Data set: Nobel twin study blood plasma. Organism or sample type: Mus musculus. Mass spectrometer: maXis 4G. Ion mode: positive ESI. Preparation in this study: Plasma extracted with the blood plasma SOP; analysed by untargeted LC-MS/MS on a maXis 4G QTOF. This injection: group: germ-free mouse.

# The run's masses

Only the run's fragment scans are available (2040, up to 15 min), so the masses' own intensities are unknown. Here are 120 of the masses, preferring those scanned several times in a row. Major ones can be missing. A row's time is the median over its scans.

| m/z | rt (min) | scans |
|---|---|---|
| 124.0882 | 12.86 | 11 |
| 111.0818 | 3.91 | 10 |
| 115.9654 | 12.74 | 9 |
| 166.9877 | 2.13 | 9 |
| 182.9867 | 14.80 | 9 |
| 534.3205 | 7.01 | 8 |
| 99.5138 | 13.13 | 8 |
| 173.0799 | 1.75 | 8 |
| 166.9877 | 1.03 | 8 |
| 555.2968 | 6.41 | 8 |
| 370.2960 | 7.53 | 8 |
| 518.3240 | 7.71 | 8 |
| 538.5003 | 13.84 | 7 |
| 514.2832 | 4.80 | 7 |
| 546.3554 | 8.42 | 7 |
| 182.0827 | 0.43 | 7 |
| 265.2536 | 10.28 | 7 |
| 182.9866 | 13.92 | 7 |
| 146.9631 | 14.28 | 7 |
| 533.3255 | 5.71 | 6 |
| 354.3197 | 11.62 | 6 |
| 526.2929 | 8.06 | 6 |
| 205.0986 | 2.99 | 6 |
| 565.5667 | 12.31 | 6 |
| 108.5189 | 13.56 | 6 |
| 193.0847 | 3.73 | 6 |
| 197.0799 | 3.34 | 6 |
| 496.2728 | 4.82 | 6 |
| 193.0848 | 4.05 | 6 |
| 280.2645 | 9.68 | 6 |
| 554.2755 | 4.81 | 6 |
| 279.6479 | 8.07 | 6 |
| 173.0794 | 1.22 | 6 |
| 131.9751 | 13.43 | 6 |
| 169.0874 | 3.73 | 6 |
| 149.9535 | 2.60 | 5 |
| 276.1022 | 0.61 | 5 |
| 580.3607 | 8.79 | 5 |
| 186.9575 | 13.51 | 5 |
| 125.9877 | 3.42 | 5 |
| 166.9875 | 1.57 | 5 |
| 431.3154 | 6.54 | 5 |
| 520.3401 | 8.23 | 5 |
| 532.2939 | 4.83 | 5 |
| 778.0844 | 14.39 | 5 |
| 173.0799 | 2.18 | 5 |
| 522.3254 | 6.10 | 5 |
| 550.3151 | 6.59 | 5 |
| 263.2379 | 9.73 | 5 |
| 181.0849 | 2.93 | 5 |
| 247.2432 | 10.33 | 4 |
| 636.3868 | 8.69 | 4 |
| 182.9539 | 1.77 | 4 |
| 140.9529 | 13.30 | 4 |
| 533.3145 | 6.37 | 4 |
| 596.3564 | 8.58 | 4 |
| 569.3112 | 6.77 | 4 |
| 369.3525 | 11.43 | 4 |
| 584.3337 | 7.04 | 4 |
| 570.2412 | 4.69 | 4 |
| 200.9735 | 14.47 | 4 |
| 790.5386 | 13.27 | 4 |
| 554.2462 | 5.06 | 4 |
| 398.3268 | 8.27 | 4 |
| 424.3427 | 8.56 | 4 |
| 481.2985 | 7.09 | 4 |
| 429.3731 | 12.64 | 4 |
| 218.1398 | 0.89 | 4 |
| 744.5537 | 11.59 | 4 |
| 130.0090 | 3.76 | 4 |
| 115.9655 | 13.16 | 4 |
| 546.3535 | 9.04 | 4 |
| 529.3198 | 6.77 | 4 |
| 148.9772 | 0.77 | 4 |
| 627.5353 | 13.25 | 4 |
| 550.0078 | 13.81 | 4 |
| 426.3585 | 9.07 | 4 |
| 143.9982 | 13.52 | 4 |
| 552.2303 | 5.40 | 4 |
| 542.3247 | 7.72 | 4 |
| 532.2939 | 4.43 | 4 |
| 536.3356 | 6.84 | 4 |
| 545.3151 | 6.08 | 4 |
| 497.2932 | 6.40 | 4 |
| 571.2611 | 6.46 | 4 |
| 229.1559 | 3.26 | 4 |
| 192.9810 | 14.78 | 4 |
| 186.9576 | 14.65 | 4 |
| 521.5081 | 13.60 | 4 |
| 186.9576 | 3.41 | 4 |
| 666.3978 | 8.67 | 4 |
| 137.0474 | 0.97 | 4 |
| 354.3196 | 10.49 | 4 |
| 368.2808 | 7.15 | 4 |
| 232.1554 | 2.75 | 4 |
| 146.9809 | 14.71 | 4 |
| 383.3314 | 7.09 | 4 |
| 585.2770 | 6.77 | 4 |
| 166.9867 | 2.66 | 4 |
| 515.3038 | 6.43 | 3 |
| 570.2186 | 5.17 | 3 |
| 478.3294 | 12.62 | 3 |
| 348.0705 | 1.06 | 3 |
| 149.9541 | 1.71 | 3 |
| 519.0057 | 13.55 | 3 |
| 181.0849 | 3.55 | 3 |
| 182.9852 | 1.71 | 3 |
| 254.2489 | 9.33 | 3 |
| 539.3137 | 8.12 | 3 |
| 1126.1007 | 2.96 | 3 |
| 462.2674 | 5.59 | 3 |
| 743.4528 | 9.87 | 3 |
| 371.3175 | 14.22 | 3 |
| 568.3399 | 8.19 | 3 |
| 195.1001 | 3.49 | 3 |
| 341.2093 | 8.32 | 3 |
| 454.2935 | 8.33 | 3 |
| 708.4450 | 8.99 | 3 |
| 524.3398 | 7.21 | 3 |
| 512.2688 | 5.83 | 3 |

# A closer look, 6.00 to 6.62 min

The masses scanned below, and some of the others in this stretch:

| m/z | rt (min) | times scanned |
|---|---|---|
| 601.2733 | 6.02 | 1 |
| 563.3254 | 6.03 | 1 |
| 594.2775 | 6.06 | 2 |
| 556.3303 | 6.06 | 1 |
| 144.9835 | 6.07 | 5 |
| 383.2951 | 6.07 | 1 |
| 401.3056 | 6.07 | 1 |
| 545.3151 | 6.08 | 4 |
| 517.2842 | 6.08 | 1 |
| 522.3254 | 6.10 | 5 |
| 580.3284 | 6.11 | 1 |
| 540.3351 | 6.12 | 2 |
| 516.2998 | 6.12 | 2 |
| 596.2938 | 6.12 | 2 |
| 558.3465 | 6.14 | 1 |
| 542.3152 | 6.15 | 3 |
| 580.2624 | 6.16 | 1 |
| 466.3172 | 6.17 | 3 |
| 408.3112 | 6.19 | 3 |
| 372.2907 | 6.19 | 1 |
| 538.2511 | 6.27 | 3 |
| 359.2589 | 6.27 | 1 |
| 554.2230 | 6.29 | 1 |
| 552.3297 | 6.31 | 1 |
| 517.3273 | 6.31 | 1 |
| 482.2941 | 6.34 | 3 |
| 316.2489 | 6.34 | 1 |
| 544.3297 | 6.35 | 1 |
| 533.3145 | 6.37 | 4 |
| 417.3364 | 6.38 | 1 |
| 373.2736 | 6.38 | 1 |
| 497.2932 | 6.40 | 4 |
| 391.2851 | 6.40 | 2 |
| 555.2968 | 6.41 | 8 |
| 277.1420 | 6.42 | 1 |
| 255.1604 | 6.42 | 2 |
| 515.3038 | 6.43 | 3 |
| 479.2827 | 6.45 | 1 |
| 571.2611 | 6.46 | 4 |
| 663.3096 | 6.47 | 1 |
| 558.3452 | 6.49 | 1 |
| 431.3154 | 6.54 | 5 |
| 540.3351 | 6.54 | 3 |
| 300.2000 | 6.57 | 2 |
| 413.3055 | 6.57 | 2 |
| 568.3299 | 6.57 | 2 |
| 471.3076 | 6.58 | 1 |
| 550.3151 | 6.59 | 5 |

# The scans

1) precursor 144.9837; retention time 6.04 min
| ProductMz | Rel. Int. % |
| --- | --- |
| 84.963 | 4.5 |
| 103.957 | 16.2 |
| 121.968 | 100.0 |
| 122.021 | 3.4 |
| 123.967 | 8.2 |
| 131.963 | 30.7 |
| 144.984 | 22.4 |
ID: Probably not a sample metabolite as such: chromium adduct ion, CrC2H7NO3+. A better scan would help confirm this.

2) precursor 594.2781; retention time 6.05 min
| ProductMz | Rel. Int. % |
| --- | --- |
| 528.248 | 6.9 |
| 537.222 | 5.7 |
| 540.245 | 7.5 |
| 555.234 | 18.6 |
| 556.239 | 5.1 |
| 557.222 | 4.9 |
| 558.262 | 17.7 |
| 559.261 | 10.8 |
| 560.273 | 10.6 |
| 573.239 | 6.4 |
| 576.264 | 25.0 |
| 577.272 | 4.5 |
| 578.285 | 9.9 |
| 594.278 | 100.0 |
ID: Mass differences fit 2 H2O to 558.262.

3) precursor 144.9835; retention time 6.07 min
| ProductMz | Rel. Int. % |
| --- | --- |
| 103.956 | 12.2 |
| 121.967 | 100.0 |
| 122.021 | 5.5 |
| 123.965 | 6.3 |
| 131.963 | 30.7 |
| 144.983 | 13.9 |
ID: Probably not a sample metabolite as such: chromium adduct ion, CrC2H7NO3+. A better scan would help confirm this.

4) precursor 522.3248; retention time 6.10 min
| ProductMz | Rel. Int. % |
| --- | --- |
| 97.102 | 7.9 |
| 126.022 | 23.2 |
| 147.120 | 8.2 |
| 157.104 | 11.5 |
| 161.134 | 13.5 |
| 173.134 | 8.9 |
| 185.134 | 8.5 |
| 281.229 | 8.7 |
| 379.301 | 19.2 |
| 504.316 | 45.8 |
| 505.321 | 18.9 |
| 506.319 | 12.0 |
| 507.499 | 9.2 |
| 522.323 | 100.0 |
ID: Mass differences fit H2O to 504.316. Fragments with one fitting formula: 173.134 C13H17+, 161.134 C12H17+, 97.102 C7H13+.

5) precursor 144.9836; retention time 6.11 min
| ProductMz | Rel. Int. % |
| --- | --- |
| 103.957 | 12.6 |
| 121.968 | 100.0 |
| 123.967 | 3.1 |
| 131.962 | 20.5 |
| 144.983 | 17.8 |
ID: Probably not a sample metabolite as such: chromium adduct ion, CrC2H7NO3+. A better scan would help confirm this.

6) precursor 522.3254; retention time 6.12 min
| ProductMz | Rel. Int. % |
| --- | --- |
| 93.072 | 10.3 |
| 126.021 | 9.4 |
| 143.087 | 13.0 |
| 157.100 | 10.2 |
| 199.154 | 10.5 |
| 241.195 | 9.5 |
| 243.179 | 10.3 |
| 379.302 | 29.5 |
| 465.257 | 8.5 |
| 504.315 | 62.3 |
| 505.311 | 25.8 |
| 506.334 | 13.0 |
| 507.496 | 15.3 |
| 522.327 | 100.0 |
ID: Tentative composition C29H48NO5S+. A better scan would help confirm this.

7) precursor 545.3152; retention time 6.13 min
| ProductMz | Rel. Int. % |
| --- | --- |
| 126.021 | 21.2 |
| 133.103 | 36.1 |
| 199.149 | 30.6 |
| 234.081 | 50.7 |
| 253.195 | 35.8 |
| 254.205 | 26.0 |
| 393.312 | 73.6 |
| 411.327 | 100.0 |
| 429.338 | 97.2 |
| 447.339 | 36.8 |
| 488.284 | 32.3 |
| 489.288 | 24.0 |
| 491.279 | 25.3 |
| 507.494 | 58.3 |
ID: Ion formula C28H49O8S+; adduct and structure open. A better scan would help confirm this.

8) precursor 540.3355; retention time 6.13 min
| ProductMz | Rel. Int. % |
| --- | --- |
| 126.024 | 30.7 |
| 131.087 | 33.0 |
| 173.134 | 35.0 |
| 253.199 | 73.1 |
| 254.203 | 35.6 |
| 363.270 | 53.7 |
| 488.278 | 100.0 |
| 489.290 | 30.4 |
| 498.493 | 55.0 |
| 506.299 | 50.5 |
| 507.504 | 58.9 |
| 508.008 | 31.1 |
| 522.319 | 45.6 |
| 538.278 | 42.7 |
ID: Tentative composition C29H50NO6S+.

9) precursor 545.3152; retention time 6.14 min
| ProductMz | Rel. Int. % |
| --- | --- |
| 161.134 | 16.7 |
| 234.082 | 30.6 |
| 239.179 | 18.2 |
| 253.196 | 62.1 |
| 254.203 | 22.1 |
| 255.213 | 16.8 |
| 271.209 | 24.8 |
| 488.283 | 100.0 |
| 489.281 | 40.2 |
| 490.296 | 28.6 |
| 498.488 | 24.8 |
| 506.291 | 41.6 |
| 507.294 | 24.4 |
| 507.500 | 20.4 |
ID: Ion formula C28H49O8S+; adduct and structure open. A better scan would help confirm this.

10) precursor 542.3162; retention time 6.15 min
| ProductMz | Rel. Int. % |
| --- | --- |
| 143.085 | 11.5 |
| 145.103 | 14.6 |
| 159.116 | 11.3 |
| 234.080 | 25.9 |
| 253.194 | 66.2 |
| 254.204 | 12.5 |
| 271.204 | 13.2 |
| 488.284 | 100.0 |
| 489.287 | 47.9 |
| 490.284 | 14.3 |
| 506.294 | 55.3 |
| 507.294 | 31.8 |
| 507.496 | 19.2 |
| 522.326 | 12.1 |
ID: Ion formula C28H48NO7S+; adduct and structure open. A better scan would help confirm this.

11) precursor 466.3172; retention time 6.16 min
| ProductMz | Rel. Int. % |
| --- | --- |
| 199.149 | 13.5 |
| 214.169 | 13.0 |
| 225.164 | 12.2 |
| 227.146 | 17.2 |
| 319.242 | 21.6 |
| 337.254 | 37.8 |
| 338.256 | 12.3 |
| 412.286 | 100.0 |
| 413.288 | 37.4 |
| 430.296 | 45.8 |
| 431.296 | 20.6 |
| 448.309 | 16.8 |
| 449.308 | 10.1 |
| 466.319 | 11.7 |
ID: Tentatively glycocholic acid, CC(CCC(=O)NCC(=O)O)C1CCC2C3C(O)CC4CC(O)CCC4(C)C3CC(O)C12C (C26H43NO6, [M+H]+). Class: Steroids and steroid derivatives. A better scan would help confirm this.
Possible structures for C26H43NO6 [M+H]+ (probability):
  glycocholic acid, CC(CCC(=O)NCC(=O)O)C1CCC2C3C(O)CC4CC(O)CCC4(C)C3CC(O)C12C 66%
  CC(CCC(=O)NCC(=O)O)C1CCC2C3(O)CCC4CC(O)CCC4(C)C3CC(O)C12C 3%
  not listed 31%
Fragment ions:
  m/z 466.319 C26H44NO6+ (precursor)
  m/z 448.309 C26H42NO5+ loss of H2O
  m/z 430.296 C26H40NO4+ loss of 2 H2O
  m/z 412.286 C23H40O6+•
  m/z 337.254 C24H33O+
  m/z 227.146 C16H19O+
  m/z 199.149 C15H19+

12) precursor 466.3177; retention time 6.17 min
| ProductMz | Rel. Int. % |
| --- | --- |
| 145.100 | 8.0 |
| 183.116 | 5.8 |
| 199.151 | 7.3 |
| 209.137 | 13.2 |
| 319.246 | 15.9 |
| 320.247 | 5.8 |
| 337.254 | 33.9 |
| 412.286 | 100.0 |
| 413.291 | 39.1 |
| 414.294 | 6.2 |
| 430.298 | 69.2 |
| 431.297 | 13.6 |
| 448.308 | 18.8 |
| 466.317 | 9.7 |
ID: Level 2: glycocholic acid | C26H43NO6 | [M+H]+ | CC(CCC(=O)NCC(=O)O)C1CCC2C3C(O)CC4CC(O)CCC4(C)C3CC(O)C12C. (Lipids and lipid-like molecules > Steroids and steroid derivatives).
Fragment ions:
  m/z 466.317 C26H44NO6+ (precursor)
  m/z 448.308 C26H42NO5+ loss of H2O
  m/z 430.298 C26H40NO4+ loss of 2 H2O
  m/z 412.286 C26H38NO3+ loss of 3 H2O
  m/z 337.254 C24H33O+
  m/z 320.247 C16H34NO5+

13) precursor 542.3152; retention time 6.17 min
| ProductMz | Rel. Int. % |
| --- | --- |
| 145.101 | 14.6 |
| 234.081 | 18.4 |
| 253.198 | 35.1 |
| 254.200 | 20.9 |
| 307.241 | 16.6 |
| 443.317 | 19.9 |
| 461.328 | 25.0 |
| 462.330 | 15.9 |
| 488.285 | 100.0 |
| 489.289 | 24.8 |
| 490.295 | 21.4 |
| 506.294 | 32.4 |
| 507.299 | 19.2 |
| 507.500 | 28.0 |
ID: Ion formula C28H48NO7S+; adduct and structure open. Class: Steroids and steroid derivatives.
Possible structures for C28H47NO7S [M+H]+ (probability):
  CC(CCC(=O)NC1(CS(=O)(=O)O)CC1)C1CCC2C3C(O)CC4CC(O)CCC4(C)C3CC(O)C12C 14%
  CC(CCC(=O)N1CCC(S(=O)(=O)O)C1)C1CCC2C3C(O)CC4CC(O)CCC4(C)C3CC(O)C12C 14%
  CC(CCC(=O)NCCS(=O)(=O)O)C1CCC23C(C)OC4CC5CC(O)CCC5(C)C(CC(O)C12C)C43 7%
  CC(=O)OC1CCC2(C)C(C1)CC(O)C1C2CCC2(C)C(C(C)CCC(=O)NCCS(=O)(=O)O)CCC12 6%
  CC1(CCC(=O)NCCS(=O)(=O)O)CCCC23C(O)CC4C(C(O)CC5CC(O)CCC54C)C2CCC13 3%
  not listed 56%
Fragment ions:
  m/z 488.285 C28H42NO4S+ loss of 3 H2O
  m/z 461.328 C28H45O5+ loss of H3NO2S
  m/z 443.317 C28H43O4+
  m/z 253.198 C19H25+
  m/z 234.081 C9H16NO4S+

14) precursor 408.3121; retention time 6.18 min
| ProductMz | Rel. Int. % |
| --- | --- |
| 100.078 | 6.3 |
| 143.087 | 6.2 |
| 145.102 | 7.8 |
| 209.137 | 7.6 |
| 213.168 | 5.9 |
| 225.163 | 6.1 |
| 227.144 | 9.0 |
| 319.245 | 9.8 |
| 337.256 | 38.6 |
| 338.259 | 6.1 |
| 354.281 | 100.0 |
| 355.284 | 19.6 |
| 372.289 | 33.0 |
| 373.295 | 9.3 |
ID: C24H42NO4+; most likely C24H41NO4 as [M+H]+. No structure assigned. A better scan would help confirm this.
Possible structures for C24H41NO4 [M+H]+ (probability):
  CC(CCC(N)=O)C1CCC2C3C(O)CC4CC(O)CCC4(C)C3CC(O)C12C 32%
  CC(CCC(=O)O)C1CCC2C3C(O)CC4CC(N)CCC4(C)C3CC(O)C12C 4%
  not listed 64%
Fragment ions:
  m/z 354.281 C24H36NO+ loss of 3 H2O
  m/z 337.256 C24H33O+
  m/z 319.245 C24H31+
  m/z 145.102 C11H13+
  m/z 143.087 C11H11+

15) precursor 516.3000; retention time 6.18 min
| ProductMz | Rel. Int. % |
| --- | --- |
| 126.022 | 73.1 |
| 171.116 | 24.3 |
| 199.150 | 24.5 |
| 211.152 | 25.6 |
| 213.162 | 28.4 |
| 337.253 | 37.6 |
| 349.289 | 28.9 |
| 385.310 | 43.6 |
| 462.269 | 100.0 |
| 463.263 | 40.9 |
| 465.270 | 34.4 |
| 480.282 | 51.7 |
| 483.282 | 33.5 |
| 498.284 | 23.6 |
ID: Ion formula C26H46NO7S+; adduct and structure open.

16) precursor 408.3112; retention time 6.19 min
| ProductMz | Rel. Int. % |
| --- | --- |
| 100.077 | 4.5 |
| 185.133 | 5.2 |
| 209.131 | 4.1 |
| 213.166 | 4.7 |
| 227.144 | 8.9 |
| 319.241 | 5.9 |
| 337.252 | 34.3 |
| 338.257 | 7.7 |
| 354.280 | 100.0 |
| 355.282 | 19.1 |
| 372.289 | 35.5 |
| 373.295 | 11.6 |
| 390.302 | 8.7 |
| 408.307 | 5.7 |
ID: Ion formula C24H42NO4+; adduct and structure open. A better scan would help confirm this.

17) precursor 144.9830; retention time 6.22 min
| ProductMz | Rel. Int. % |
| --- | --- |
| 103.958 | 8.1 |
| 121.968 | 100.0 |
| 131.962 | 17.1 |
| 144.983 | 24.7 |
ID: Probably not a sample metabolite as such: iron adduct ion, FeC3H7NO2+. A better scan would help confirm this.

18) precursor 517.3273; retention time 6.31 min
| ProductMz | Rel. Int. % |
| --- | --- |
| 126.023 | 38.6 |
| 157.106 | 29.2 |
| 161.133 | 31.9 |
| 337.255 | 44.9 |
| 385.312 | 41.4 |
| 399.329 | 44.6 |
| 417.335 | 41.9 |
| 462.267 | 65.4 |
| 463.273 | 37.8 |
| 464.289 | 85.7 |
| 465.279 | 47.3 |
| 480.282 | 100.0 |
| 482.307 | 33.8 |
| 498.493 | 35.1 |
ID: Unknown.

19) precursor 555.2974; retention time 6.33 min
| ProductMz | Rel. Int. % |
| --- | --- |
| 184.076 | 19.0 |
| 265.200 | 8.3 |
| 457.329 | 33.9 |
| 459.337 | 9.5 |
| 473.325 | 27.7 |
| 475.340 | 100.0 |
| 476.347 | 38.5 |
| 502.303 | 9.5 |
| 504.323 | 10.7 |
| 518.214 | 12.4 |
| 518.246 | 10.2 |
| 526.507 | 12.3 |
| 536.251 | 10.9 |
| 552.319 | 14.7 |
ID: C27H48NaO8S+; most likely C27H48O8S as [M+Na]+. No structure assigned.

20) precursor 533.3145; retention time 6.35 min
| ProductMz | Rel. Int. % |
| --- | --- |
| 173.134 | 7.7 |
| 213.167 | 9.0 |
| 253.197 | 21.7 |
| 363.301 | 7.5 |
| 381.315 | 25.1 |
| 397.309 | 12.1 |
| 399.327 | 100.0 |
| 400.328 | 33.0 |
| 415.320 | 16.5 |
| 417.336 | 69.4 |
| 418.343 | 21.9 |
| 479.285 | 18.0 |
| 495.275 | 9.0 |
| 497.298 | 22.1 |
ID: Elutes with scan 19, and the two masses fit one molecule, C27H48O8S, as [M+Na]+ there and [M+H]+ here. So this ion is probably C27H49O8S+.

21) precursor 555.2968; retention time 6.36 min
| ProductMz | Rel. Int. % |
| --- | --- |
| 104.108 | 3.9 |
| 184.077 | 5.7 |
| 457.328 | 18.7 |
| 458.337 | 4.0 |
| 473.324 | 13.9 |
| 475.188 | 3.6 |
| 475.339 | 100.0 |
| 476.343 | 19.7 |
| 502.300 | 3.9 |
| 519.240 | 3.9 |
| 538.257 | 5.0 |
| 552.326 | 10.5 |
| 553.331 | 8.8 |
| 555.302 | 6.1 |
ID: C27H48NaO8S+; most likely C27H48O8S as [M+Na]+. No structure assigned.

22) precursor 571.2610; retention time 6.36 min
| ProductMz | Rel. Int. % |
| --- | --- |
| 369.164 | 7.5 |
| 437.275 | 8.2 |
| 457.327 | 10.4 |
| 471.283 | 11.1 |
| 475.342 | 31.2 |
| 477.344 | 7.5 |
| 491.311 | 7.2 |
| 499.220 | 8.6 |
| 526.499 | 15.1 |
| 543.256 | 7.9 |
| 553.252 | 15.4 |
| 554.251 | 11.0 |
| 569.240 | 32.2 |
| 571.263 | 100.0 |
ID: Mass differences fit H2O to 553.252.

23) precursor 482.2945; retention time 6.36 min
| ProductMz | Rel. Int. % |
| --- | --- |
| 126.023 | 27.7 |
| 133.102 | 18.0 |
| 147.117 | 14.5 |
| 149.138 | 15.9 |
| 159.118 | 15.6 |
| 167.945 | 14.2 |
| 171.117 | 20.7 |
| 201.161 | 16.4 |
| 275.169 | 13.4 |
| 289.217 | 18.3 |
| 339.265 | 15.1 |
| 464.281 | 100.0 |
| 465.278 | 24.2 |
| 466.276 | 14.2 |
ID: Fragments with one fitting formula: 171.117 C13H15+, 159.118 C12H15+, 147.117 C11H15+, 133.102 C10H13+.

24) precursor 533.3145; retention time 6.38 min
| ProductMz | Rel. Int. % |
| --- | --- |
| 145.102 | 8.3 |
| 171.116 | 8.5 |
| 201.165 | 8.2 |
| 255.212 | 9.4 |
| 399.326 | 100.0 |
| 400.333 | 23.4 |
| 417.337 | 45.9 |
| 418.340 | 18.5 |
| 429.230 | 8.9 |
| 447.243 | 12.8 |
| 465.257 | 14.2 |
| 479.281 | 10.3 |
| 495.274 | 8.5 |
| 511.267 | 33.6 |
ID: Elutes with scan 19, and the two masses fit one molecule, C27H48O8S, as [M+Na]+ there and [M+H]+ here. So this ion is probably C27H49O8S+.

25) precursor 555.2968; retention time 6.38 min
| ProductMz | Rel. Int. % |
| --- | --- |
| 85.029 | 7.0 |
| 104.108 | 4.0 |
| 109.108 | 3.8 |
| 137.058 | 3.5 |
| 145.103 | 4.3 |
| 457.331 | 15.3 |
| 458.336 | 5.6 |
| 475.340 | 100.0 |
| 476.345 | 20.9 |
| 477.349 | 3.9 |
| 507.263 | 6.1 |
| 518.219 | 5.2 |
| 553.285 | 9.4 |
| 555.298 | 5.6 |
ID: C27H48NaO8S+; most likely C27H48O8S as [M+Na]+. No structure assigned.

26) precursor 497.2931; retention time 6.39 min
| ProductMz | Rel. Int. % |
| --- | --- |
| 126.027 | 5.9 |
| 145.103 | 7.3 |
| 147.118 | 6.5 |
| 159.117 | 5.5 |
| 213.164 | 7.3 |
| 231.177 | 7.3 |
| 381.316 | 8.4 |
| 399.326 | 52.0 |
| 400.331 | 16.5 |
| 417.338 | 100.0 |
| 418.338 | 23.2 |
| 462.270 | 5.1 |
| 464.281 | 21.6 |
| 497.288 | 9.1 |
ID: Tentative composition C27H45O6S+. A better scan would help confirm this.

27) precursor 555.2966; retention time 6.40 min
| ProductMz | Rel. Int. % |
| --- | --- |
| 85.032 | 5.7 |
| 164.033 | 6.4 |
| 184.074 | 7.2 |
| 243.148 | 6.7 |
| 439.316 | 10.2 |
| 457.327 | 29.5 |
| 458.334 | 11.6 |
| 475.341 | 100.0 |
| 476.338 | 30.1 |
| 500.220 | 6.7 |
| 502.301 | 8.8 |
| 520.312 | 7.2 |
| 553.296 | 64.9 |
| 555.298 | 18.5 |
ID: [M+Na]+ of C27H48O8S; a weak lead is CC(CCCC(C)(O)COS(=O)(=O)O)C1CCC2C3C(O)CC4CC(O)CCC4(C)C3CC(O)C12C or something close to it. Class: Steroids and steroid derivatives.
Fragment ions:
  m/z 555.298 C27H48NaO8S+ (precursor)
  m/z 475.341 C27H48NaO5+ loss of SO3

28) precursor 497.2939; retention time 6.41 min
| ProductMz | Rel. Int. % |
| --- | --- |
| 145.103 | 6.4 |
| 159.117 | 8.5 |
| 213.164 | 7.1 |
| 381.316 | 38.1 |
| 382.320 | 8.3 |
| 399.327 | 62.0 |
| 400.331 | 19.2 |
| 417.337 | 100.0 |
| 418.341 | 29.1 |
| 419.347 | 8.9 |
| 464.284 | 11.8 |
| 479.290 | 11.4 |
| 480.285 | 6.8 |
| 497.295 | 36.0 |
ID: Tentative composition C27H45O6S+. Another ion of the same compound would help confirm this.

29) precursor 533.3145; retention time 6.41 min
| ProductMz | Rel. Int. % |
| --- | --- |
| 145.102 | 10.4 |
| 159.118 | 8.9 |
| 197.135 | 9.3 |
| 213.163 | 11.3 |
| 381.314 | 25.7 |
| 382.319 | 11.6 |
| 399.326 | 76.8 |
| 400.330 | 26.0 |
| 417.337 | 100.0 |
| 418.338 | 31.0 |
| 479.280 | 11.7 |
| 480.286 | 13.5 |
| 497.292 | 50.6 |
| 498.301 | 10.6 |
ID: Elutes with scan 27, and the two masses fit one molecule, C27H48O8S, as [M+Na]+ there and [M+H]+ here. So this ion is probably C27H49O8S+.

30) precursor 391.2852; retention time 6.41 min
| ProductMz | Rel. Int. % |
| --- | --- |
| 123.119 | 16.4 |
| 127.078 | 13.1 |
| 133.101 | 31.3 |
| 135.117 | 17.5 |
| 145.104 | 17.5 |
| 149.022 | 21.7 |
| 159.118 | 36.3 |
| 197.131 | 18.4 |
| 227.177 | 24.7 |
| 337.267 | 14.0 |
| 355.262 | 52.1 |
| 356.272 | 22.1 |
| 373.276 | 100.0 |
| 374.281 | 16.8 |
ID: Ion formula C24H39O4+; adduct and structure open.

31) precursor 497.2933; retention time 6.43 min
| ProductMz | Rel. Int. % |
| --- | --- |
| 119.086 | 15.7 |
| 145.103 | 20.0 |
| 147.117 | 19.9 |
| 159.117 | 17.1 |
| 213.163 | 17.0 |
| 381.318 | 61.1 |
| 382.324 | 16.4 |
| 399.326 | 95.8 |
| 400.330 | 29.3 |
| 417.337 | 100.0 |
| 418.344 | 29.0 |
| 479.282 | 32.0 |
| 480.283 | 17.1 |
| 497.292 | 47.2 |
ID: Ion formula C27H45O6S+; adduct and structure open. Another ion of the same compound would help confirm this.

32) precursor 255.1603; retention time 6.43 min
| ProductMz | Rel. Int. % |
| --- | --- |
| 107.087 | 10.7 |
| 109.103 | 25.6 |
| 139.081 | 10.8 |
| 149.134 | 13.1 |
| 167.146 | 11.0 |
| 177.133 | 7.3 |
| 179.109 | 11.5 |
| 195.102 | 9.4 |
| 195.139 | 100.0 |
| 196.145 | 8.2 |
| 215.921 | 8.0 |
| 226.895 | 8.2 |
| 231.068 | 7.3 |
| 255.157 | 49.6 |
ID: Ion formula C14H23O4+; adduct and structure open. A better scan would help confirm this.
Fragment ions:
  m/z 195.139 C12H19O2+ loss of C2H4O2
  m/z 179.109 C11H15O2+ loss of C3H8O2
  m/z 149.134 C11H17+
  m/z 109.103 C8H13+
  m/z 107.087 C8H11+

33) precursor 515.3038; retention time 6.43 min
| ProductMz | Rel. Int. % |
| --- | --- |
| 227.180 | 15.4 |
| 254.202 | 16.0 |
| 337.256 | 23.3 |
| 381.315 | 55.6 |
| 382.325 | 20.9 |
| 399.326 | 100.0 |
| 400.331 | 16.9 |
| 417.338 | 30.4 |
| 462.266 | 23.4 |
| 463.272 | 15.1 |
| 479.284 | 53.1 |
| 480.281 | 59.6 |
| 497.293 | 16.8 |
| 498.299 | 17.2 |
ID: C27H47O7S+; most likely C27H46O7S as [M+H]+. No structure assigned.

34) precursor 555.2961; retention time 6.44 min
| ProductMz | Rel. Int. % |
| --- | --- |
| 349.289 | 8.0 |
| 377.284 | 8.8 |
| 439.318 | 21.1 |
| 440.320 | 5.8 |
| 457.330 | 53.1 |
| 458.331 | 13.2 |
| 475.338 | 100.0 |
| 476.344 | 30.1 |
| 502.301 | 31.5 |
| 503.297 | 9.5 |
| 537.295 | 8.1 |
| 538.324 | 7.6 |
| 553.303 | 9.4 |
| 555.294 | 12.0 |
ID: Ion formula C27H48NaO8S+; adduct and structure open. A better scan would help confirm this.

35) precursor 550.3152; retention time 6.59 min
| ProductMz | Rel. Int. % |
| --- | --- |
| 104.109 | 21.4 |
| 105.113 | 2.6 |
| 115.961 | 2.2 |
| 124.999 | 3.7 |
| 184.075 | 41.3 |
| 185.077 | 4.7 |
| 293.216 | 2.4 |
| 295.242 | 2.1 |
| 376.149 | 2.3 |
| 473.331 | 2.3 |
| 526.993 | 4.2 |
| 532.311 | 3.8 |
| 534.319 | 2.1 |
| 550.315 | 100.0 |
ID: Ion formula C26H49NO9P+; adduct and structure open. Class: Glycerophospholipids.
Fragment ions:
  m/z 550.315 C26H49NO9P+ (precursor)
  m/z 295.242 C15H36O3P+
  m/z 184.075 C5H15NO4P+
  m/z 104.109 C5H14NO+

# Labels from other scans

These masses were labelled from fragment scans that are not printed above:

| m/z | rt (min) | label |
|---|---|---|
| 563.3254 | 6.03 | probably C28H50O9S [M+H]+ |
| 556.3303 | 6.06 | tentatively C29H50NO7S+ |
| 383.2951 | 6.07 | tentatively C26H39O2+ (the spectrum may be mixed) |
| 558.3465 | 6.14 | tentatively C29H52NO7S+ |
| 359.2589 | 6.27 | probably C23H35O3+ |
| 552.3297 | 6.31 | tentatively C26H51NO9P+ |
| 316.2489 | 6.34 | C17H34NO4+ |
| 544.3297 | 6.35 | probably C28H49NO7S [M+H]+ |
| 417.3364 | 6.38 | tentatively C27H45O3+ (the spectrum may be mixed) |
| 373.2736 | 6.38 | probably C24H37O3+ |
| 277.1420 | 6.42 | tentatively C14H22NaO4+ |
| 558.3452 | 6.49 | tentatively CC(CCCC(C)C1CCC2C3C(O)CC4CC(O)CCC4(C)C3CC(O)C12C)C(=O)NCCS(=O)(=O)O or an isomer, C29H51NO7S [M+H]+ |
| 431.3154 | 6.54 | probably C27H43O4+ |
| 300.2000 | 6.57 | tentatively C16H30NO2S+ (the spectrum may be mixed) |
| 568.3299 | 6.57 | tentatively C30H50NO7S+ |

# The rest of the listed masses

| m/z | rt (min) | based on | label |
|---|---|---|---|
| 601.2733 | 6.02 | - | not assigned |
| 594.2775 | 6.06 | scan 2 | not assigned |
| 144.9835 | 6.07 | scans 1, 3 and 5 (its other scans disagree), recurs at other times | probably a chromium adduct ion (perhaps background, or a peak's tail) |
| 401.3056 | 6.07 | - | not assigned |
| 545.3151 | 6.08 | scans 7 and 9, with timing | probably [M+H-H2O]+ of the molecule that gives 563.3254 (C28H50O9S) |
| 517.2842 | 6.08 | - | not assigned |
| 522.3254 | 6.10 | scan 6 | tentatively C29H48NO5S+ |
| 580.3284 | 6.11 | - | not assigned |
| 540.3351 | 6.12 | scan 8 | tentatively C29H50NO6S+ |
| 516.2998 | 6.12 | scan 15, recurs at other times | probably C26H46NO7S+ (perhaps background, or a peak's tail) |
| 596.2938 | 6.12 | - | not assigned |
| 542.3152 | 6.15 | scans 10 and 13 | probably C28H48NO7S+ |
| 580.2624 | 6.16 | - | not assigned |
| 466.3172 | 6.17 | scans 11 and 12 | putatively glycocholic acid, C26H43NO6 [M+H]+ |
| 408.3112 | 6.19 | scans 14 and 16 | probably C24H41NO4 [M+H]+ |
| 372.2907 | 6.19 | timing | probably [M+H-2H2O]+ of the molecule that gives 408.3112 (C24H41NO4) |
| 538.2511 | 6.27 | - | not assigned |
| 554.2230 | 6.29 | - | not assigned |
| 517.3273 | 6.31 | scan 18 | not assigned |
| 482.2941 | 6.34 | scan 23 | not assigned |
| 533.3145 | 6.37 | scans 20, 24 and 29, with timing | probably [M+H]+ of the molecule that gives 555.2968 (C27H48O8S) |
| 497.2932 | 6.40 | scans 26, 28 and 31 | tentatively C27H45O6S+ |
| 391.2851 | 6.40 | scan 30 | probably C24H39O4+ |
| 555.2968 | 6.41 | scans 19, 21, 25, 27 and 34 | tentatively CC(CCCC(C)(O)COS(=O)(=O)O)C1CCC2C3C(O)CC4CC(O)CCC4(C)C3CC(O)C12C or an isomer, C27H48O8S [M+Na]+ |
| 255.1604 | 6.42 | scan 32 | probably C14H23O4+ |
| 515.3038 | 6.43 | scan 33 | probably C27H46O7S [M+H]+ |
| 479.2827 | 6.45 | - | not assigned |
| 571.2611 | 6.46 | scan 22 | not assigned |
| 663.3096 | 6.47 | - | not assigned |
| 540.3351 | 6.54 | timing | probably [M+H-H2O]+ of the molecule that gives 558.3452 (C29H51NO7S) |
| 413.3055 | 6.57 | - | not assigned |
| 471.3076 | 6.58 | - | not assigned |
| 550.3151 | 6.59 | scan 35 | C26H49NO9P+ |

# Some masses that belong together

- At 6.03 min, 2 masses probably come from one molecule, C28H50O9S: 563.3254 [M+H]+ and 545.3151 [M+H-H2O]+.
- At 6.19 min, 2 masses probably come from one molecule, C24H41NO4: 408.3112 [M+H]+ and 372.2907 [M+H-2H2O]+.
- At 6.41 min, 2 masses probably come from one molecule, tentatively CC(CCCC(C)(O)COS(=O)(=O)O)C1CCC2C3C(O)CC4CC(O)CCC4(C)C3CC(O)C12C or an isomer (C27H48O8S): 555.2968 [M+Na]+ and 533.3145 [M+H]+.
- At 6.49 min, 2 masses probably come from one molecule, tentatively CC(CCCC(C)C1CCC2C3C(O)CC4CC(O)CCC4(C)C3CC(O)C12C)C(=O)NCCS(=O)(=O)O or an isomer (C29H51NO7S): 558.3452 [M+H]+ and 540.3351 [M+H-H2O]+.